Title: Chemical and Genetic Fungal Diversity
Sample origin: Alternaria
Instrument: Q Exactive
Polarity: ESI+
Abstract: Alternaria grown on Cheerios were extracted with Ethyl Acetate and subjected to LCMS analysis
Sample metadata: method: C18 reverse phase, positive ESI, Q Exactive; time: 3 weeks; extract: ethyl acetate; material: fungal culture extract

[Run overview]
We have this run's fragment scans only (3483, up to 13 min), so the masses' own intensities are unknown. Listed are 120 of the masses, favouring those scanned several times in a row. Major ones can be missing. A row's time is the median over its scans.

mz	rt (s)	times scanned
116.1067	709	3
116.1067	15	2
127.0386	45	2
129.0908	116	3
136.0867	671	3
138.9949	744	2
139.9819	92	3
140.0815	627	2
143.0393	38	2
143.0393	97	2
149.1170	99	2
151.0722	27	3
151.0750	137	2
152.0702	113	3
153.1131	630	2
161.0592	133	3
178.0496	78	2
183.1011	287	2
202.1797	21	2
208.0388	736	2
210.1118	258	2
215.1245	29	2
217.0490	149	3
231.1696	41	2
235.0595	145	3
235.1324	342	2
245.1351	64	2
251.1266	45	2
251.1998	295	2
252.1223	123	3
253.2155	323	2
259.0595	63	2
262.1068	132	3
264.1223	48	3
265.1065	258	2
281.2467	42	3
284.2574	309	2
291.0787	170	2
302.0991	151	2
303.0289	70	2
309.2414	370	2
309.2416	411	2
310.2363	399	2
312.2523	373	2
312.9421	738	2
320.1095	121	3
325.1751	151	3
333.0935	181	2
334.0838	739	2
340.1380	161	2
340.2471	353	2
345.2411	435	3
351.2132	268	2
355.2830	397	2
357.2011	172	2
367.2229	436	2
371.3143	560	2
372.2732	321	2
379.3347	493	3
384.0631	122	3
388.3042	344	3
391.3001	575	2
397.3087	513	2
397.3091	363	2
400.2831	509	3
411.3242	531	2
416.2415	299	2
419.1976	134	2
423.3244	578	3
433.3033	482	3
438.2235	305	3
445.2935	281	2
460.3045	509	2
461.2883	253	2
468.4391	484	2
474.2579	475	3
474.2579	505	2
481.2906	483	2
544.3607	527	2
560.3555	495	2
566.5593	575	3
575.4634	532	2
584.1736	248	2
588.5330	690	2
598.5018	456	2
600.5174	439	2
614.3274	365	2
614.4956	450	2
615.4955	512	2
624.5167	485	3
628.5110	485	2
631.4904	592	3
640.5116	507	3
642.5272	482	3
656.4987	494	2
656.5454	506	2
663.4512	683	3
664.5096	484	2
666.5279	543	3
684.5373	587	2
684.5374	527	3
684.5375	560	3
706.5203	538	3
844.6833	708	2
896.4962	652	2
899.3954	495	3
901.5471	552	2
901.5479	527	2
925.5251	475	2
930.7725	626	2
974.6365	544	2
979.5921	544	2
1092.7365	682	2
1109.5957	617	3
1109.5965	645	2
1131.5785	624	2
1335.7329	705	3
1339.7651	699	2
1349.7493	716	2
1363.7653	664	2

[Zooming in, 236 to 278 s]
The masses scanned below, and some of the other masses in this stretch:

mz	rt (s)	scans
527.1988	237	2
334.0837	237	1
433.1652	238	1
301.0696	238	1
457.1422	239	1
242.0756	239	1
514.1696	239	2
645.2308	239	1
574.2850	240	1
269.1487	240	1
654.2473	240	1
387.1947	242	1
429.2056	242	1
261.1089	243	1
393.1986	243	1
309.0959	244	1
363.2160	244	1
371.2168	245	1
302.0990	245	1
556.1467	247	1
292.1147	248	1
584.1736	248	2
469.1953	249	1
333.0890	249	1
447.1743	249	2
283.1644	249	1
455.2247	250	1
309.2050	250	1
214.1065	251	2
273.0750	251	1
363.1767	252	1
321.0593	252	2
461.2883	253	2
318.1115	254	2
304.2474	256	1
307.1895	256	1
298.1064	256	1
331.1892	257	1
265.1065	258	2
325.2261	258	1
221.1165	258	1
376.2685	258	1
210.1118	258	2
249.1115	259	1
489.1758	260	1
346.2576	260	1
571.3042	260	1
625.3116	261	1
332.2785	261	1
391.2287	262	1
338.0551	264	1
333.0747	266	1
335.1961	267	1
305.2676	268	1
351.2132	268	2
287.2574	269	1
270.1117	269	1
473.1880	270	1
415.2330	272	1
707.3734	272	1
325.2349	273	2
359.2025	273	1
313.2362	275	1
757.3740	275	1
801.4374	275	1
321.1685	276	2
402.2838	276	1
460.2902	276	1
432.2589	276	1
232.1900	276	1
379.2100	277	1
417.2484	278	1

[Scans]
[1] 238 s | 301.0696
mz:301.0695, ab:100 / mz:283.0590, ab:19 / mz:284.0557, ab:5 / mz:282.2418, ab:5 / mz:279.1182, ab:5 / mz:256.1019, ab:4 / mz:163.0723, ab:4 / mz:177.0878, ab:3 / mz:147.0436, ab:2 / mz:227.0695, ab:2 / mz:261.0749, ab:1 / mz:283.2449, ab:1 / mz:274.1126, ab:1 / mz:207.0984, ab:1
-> Composition C16H13O6+; not identified further.

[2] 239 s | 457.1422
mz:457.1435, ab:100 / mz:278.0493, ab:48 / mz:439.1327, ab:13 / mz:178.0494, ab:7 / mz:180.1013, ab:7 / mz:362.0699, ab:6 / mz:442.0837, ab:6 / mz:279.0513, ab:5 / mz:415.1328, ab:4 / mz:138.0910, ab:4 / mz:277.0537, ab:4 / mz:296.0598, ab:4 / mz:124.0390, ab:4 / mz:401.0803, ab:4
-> Mass differences fit H2O to 439.1327. By mass alone: 138.0910 C8H12NO+, 124.0390 C6H6NO2+. No confident formula. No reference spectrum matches.

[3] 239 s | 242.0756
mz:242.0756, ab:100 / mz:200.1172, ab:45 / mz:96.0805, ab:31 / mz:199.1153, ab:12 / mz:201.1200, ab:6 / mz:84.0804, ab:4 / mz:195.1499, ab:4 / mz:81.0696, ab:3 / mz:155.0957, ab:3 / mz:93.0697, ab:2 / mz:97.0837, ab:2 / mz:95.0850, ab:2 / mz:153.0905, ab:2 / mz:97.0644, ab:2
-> By mass alone: 84.0804 C5H10N+. No confident formula. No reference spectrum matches.

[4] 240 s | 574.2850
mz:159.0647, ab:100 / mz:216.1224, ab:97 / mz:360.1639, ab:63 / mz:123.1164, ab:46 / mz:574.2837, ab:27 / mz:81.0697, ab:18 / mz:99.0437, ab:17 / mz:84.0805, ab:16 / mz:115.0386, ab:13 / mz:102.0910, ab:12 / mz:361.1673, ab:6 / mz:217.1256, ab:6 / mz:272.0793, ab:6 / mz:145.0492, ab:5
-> Tentative composition C27H44NO12+.
Peaks:
  574.2837 C27H44NO12+ (precursor)
  360.1639 C16H26NO8+
  216.1224 C10H18NO4+
  159.0647 C7H11O4+
  145.0492 C6H9O4+
  123.1164 C9H15+
  115.0386 C5H7O3+
  102.0910 C5H12NO+
  99.0437 C5H7O2+
  84.0805 C5H10N+
  81.0697 C6H9+

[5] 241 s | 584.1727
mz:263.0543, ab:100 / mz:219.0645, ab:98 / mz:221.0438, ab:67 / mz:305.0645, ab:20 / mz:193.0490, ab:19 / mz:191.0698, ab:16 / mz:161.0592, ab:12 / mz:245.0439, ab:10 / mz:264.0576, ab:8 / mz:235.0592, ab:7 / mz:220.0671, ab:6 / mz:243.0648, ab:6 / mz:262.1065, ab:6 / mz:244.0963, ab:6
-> Tentative composition C29H30NO12+.
Peaks:
  305.0645 C15H13O7+
  263.0543 C13H11O6+
  262.1065 C14H16NO4+
  245.0439 C13H9O5+
  244.0963 C14H14NO3+
  243.0648 C14H11O4+
  235.0592 C12H11O5+
  221.0438 C11H9O5+
  219.0645 C12H11O4+
  193.0490 C10H9O4+
  191.0698 C11H11O3+
  161.0592 C10H9O2+

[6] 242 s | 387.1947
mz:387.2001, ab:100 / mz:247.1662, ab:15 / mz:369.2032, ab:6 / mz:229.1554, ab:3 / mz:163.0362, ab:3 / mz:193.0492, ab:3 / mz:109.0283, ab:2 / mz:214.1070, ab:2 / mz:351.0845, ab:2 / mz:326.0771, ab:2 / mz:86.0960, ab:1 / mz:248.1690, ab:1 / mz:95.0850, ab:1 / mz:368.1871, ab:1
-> By mass alone: 109.0283 C6H5O2+, 95.0850 C7H11+, 86.0960 C5H12N+. No confident formula. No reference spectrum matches.

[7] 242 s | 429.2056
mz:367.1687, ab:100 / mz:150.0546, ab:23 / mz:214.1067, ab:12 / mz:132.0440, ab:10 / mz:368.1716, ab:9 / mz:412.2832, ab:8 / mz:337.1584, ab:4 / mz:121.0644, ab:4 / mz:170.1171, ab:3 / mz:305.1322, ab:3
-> Likely formula C15H30N6O7 ([M+Na]+, ion C15H30N6NaO7+). This ion alone may not settle the call.
Peaks:
  367.1687 C13H24N6NaO5+
  214.1067 C10H16NO4+
  150.0546 C8H8NO2+
  132.0440 C8H6NO+

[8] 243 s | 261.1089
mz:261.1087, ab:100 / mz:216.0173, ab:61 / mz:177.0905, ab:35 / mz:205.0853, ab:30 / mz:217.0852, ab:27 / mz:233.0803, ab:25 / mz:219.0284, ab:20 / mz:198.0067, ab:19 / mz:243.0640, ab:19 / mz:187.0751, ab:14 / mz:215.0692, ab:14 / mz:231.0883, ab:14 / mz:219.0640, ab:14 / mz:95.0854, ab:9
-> Likely formula C13H18O4 ([M+Na]+, ion C13H18NaO4+).

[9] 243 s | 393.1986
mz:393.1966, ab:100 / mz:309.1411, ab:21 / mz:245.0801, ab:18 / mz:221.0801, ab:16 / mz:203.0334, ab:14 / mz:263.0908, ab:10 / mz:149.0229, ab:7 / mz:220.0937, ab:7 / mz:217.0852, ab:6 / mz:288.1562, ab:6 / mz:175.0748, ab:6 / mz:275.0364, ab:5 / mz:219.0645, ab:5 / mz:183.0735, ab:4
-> Likely formula C18H30N2O6 ([M+Na]+, ion C18H30N2NaO6+). This scan alone may not settle the call.
Peaks:
  393.1966 C18H30N2NaO6+ (precursor)
  309.1411 C13H22N2NaO5+
  288.1562 C15H23NNaO3+
  221.0801 C12H13O4+
  220.0937 C10H15NNaO3+
  203.0334 C11H7O4+
  183.0735 C6H12N2NaO3+
  175.0748 C11H11O2+
  149.0229 C8H5O3+
Chance of each structure for C18H30N2O6 [M+Na]+:
  CC(C)OCCOCc1ccc(OCC(O)CN(N=O)C(C)C)cc1O (in silico) 0.06
  CC(C)OCCOCc1ccc(OCC(O)CN(N=O)C(C)C)c(O)c1 (in silico) 0.03
  CC(CO)OCCOCc1ccc(OCC(O)CN(N=O)C(C)C)cc1 (in silico) 0.03
  not listed 0.88

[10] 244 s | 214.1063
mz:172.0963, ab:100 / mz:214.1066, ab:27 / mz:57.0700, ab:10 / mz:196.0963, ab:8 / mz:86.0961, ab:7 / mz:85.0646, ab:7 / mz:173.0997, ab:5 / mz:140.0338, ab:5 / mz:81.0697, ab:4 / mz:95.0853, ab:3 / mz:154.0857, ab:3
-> Likely formula C10H15NO4 ([M+H]+, ion C10H16NO4+).
Peaks:
  214.1066 C10H16NO4+ (precursor)
  196.0963 C10H14NO3+
  172.0963 C8H14NO3+
  140.0338 C6H6NO3+
  86.0961 C5H12N+
  85.0646 C5H9O+
  57.0700 C4H9+

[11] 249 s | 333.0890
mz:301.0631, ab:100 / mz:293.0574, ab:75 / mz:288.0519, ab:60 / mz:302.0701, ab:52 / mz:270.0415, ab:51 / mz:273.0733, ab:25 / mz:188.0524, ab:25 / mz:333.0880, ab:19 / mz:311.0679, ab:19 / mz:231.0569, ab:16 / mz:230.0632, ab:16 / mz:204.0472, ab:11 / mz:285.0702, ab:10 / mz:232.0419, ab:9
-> Likely formula C16H16N2O4S ([M+H]+, ion C16H17N2O4S+).
Peaks:
  333.0880 C16H17N2O4S+ (precursor)
  302.0701 C15H14N2O3S+•
  301.0631 C15H13N2O3S+
  293.0574 C13H13N2O4S+
  232.0419 C12H10NO2S+
  230.0632 C13H12NOS+
  204.0472 C11H10NOS+
  188.0524 C11H10NS+

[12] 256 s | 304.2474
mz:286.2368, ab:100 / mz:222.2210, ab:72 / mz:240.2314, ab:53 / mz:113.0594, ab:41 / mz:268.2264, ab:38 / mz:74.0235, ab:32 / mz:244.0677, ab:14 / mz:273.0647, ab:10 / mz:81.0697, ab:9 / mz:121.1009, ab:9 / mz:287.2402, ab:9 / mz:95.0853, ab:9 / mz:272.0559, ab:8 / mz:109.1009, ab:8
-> Likely formula C16H33NO4 ([M+H]+, ion C16H34NO4+).
Peaks:
  286.2368 C16H32NO3+
  268.2264 C16H30NO2+
  240.2314 C15H30NO+
  222.2210 C15H28N+
  113.0594 C6H9O2+
  109.1009 C8H13+
  95.0853 C7H11+
  81.0697 C6H9+
  74.0235 C2H4NO2+

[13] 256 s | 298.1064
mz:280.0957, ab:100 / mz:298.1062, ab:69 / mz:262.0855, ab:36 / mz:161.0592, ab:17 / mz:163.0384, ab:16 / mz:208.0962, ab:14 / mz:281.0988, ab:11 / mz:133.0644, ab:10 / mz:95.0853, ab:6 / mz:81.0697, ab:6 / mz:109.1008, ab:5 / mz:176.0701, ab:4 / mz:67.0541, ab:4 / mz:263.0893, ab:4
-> Likely formula C17H15NO4 ([M+H]+, ion C17H16NO4+).
Peaks:
  298.1062 C17H16NO4+ (precursor)
  280.0957 C17H14NO3+
  262.0855 C17H12NO2+
  176.0701 C10H10NO2+
  163.0384 C9H7O3+
  161.0592 C10H9O2+
  133.0644 C9H9O+
  95.0853 C7H11+
  81.0697 C6H9+

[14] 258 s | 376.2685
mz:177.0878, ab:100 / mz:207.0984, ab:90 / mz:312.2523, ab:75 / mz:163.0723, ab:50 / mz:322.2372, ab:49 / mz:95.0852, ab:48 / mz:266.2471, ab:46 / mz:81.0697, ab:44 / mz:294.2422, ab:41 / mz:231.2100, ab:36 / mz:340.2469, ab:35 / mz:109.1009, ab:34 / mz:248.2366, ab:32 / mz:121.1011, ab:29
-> Likely formula C19H37NO6 ([M+H]+, ion C19H38NO6+).
Peaks:
  340.2469 C19H34NO4+
  322.2372 C19H32NO3+
  312.2523 C18H34NO3+
  294.2422 C18H32NO2+
  266.2471 C17H32NO+
  248.2366 C17H30N+
  231.2100 C17H27+
  109.1009 C8H13+
  95.0852 C7H11+
  81.0697 C6H9+

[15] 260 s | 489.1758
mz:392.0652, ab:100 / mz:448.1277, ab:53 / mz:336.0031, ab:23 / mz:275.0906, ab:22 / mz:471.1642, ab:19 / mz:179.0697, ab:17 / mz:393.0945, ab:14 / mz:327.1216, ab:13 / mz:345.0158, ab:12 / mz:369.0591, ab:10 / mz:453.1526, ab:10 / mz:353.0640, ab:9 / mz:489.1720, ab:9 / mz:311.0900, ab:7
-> Mass differences fit H2O to 471.1642. No confident formula. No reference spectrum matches.

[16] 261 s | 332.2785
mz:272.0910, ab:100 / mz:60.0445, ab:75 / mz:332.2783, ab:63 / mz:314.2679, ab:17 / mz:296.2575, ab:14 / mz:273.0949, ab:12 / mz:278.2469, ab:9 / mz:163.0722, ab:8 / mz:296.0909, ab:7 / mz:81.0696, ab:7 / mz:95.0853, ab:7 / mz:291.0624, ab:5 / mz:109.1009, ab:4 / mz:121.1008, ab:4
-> Likely formula C18H37NO4 ([M+H]+, ion C18H38NO4+).

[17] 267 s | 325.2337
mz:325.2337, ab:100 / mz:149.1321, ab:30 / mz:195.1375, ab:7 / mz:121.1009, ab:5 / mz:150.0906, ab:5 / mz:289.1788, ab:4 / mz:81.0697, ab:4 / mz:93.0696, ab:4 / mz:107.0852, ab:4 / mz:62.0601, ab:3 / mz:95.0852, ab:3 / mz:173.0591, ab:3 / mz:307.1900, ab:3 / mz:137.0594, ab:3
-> By mass alone: 107.0852 C8H11+, 95.0852 C7H11+, 93.0696 C7H9+, 81.0697 C6H9+, 62.0601 C2H8NO+. No confident formula. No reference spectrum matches.

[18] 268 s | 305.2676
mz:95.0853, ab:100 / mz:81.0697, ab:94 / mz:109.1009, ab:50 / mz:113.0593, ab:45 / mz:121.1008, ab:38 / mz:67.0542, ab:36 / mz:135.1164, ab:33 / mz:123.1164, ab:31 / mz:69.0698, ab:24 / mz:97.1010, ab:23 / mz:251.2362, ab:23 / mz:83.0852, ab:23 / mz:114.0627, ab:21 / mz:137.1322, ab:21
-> Likely formula C17H36O4 ([M+H]+, ion C17H37O4+).
Peaks:
  251.2362 C17H31O+
  137.1322 C10H17+
  135.1164 C10H15+
  123.1164 C9H15+
  113.0593 C6H9O2+
  109.1009 C8H13+
  97.1010 C7H13+
  95.0853 C7H11+
  83.0852 C6H11+
  81.0697 C6H9+
  69.0698 C5H9+
  67.0542 C5H7+

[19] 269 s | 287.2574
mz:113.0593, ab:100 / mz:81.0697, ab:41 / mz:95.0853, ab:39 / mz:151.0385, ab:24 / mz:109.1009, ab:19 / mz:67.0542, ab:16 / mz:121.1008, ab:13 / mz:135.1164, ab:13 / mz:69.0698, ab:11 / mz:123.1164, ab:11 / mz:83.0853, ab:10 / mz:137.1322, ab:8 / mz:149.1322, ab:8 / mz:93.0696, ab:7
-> Elutes with scan 18, and the two masses fit one molecule, C17H36O4, as [M+H]+ there and [M+H-H2O]+ here. So this ion is probably C17H35O3+.
Peaks:
  149.1322 C11H17+
  137.1322 C10H17+
  135.1164 C10H15+
  123.1164 C9H15+
  113.0593 C6H9O2+
  109.1009 C8H13+
  95.0853 C7H11+
  93.0696 C7H9+
  83.0853 C6H11+
  81.0697 C6H9+
  69.0698 C5H9+
  67.0542 C5H7+
Chance of each structure for C17H34O3 [M+H]+:
  methyl 9-hydroxyhexadecanoate, CCCCCCCC(O)CCCCCCCC(=O)OC 0.06
  Methyl 16-hydroxyhexadecanoate, COC(=O)CCCCCCCCCCCCCCCO 0.05
  not listed 0.89

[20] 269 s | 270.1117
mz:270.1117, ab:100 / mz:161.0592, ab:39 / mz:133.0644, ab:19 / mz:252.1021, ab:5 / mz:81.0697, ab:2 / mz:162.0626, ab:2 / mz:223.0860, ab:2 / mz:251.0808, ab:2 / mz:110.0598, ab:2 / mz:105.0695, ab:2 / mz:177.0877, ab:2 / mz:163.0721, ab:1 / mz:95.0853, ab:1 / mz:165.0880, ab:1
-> Likely formula C16H15NO3 ([M+H]+, ion C16H16NO3+). Likely class: Cinnamic acids and derivatives.
Peaks:
  270.1117 C16H16NO3+ (precursor)
  252.1021 C16H14NO2+
  161.0592 C10H9O2+
  133.0644 C9H9O+
  110.0598 C6H8NO+
  105.0695 C8H9+
  81.0697 C6H9+

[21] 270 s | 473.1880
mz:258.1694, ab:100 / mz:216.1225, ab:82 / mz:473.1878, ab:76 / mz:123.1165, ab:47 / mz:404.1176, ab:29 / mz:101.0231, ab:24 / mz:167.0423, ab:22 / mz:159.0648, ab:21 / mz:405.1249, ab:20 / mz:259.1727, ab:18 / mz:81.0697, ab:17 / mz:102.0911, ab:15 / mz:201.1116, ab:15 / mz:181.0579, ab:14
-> Mass differences fit C5H8 to 405.1249. By mass alone: 159.0648 C7H11O4+, 123.1165 C9H15+, 102.0911 C5H12NO+, 101.0231 C4H5O3+, 81.0697 C6H9+. Tentative formulas, best first: C22H30N2NaO8+, score 0.21. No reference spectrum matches.

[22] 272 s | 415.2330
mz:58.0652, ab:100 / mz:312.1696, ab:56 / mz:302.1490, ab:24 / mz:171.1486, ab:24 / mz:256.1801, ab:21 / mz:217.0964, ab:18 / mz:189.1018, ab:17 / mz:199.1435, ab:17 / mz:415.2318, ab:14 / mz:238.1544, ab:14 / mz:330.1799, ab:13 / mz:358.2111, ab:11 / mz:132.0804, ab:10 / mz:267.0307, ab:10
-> Level 3: C22H30N4O4 | [M+H]+ | Tentoxin or isomer | CC(C)CC1NC(=O)C(C)N(C)C(=O)CNC(=O)C(=Cc2ccccc2)N(C)C1=O. (Organic acids and derivatives > Carboxylic acids and derivatives).
Peaks:
  415.2318 C22H31N4O4+ (precursor)
  358.2111 C20H28N3O3+
  330.1799 C18H24N3O3+
  312.1696 C18H22N3O2+
  302.1490 C16H20N3O3+
  256.1801 C16H22N3+
  238.1544 C12H20N3O2+
  217.0964 C12H13N2O2+
  199.1435 C10H19N2O2+
  189.1018 C11H13N2O+
  171.1486 C9H19N2O+
  132.0804 C9H10N+
  58.0652 C3H8N+

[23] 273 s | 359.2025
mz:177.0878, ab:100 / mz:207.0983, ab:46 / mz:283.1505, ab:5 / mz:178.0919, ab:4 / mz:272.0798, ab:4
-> Composition C14H27N6O5+; not identified further. Likely class: Organonitrogen compounds.
Peaks:
  283.1505 C11H19N6O3+
  177.0878 C7H9N6+

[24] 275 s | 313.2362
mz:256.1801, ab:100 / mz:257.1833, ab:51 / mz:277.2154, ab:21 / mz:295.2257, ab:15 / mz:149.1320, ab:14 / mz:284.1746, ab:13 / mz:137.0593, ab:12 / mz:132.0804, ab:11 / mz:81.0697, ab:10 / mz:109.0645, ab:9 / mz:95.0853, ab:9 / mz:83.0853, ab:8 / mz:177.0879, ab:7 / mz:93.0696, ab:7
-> Composition C18H33O4+; not identified further. This scan alone may not settle the call.

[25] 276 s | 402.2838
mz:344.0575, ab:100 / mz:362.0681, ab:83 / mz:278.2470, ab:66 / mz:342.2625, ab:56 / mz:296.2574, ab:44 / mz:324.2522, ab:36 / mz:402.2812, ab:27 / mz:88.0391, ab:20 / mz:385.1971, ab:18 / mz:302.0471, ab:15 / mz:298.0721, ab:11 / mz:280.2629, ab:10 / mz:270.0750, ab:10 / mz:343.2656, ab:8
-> Tentative composition C21H40NO6+. This ion alone may not settle the call.
Peaks:
  402.2812 C21H40NO6+ (precursor)
  342.2625 C19H36NO4+
  324.2522 C19H34NO3+
  296.2574 C18H34NO2+
  280.2629 C18H34NO+
  278.2470 C18H32NO+

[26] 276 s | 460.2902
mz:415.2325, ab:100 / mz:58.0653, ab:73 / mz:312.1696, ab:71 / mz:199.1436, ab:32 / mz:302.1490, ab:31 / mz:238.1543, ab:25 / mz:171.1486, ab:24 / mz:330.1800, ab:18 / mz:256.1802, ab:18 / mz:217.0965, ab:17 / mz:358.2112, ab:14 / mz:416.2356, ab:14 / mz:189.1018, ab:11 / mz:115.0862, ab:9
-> Mass differences fit C2H7N to 415.2325. By mass alone: 171.1486 C9H19N2O+, 115.0862 C5H11N2O+, 58.0653 C3H8N+. Tentative formulas, best first: C24H38N5O4+, score 0.27. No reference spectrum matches.

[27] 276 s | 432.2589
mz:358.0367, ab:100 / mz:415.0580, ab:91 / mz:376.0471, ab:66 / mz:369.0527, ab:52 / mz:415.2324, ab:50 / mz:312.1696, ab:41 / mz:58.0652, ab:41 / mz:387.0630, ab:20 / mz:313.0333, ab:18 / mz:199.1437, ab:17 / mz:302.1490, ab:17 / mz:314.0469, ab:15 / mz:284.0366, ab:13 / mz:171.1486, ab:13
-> Appears at about the same time as scan 22, and together they fit one molecule, C22H30N4O4, as [M+H]+ there and [M+NH4]+ here. So this ion is probably C22H34N5O4+.

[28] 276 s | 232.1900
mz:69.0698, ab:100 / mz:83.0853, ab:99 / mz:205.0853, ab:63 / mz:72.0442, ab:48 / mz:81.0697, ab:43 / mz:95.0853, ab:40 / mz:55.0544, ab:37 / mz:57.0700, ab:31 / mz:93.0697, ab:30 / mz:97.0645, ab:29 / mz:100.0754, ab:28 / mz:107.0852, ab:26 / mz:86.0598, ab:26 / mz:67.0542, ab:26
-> Likely formula C12H25NO3 ([M+H]+, ion C12H26NO3+).
Peaks:
  107.0852 C8H11+
  100.0754 C5H10NO+
  97.0645 C6H9O+
  95.0853 C7H11+
  93.0697 C7H9+
  86.0598 C4H8NO+
  83.0853 C6H11+
  81.0697 C6H9+
  72.0442 C3H6NO+
  69.0698 C5H9+
  67.0542 C5H7+
  57.0700 C4H9+
  55.0544 C4H7+

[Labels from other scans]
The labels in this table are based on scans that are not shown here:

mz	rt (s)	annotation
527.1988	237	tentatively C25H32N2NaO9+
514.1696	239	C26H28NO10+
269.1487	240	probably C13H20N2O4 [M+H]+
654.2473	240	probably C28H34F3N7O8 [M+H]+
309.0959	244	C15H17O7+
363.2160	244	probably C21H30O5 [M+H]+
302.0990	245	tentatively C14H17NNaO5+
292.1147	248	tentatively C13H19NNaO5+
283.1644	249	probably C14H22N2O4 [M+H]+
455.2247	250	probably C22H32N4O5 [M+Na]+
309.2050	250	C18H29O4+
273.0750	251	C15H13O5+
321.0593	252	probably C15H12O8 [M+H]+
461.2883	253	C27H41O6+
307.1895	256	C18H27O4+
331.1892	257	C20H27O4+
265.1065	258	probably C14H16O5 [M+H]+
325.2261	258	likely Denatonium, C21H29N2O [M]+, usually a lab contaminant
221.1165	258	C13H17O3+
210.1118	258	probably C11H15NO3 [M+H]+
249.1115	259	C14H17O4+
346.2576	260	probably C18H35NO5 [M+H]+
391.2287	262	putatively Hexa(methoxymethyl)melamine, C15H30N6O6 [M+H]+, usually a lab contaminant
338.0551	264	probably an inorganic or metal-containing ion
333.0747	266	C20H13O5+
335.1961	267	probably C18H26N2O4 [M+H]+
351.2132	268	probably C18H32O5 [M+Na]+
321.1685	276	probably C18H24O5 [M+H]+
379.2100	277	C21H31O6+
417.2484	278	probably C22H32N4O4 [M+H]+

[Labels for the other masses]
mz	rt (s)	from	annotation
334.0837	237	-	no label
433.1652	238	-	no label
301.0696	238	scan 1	probably C16H13O6+
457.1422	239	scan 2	no label
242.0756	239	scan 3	no label
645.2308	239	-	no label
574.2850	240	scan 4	tentatively C27H44NO12+
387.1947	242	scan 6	no label
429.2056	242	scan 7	probably C15H30N6O7 [M+Na]+
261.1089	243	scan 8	probably C13H18O4 [M+Na]+
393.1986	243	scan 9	probably C18H30N2O6 [M+Na]+
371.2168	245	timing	probably [M+H]+ of the molecule that gives 393.1986 (C18H30N2O6)
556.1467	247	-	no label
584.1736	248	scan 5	tentatively C29H30NO12+
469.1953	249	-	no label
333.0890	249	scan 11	probably C16H16N2O4S [M+H]+
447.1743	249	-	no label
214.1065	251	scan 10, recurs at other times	probably C10H15NO4 [M+H]+ (perhaps background, or a peak's tail)
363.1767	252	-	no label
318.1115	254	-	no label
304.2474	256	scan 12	probably C16H33NO4 [M+H]+
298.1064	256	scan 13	probably C17H15NO4 [M+H]+
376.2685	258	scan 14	probably C19H37NO6 [M+H]+
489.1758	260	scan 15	no label
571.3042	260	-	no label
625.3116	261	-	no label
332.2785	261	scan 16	probably C18H37NO4 [M+H]+
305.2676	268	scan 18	probably C17H36O4 [M+H]+
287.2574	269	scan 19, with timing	probably [M+H-H2O]+ of the molecule that gives 305.2676 (C17H36O4)
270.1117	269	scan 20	probably C16H15NO3 [M+H]+
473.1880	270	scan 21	no label
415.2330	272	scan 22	tentatively Tentoxin or an isomer, C22H30N4O4 [M+H]+
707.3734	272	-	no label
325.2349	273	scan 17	no label
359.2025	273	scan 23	C14H27N6O5+
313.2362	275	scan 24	probably C18H33O4+
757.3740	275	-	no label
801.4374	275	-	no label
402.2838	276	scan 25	tentatively C21H40NO6+
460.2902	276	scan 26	no label
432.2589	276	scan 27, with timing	probably [M+NH4]+ of the molecule that gives 415.2330 (tentatively Tentoxin or an isomer)
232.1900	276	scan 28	probably C12H25NO3 [M+H]+

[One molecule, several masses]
- At 243 s, 2 masses probably come from one molecule, C18H30N2O6: 393.1986 [M+Na]+ and 371.2168 [M+H]+.
- At 268 s, 2 masses probably come from one molecule, C17H36O4: 305.2676 [M+H]+ and 287.2574 [M+H-H2O]+.
- At 272 s, 2 masses probably come from one molecule, tentatively Tentoxin or an isomer (C22H30N4O4): 415.2330 [M+H]+ and 432.2589 [M+NH4]+.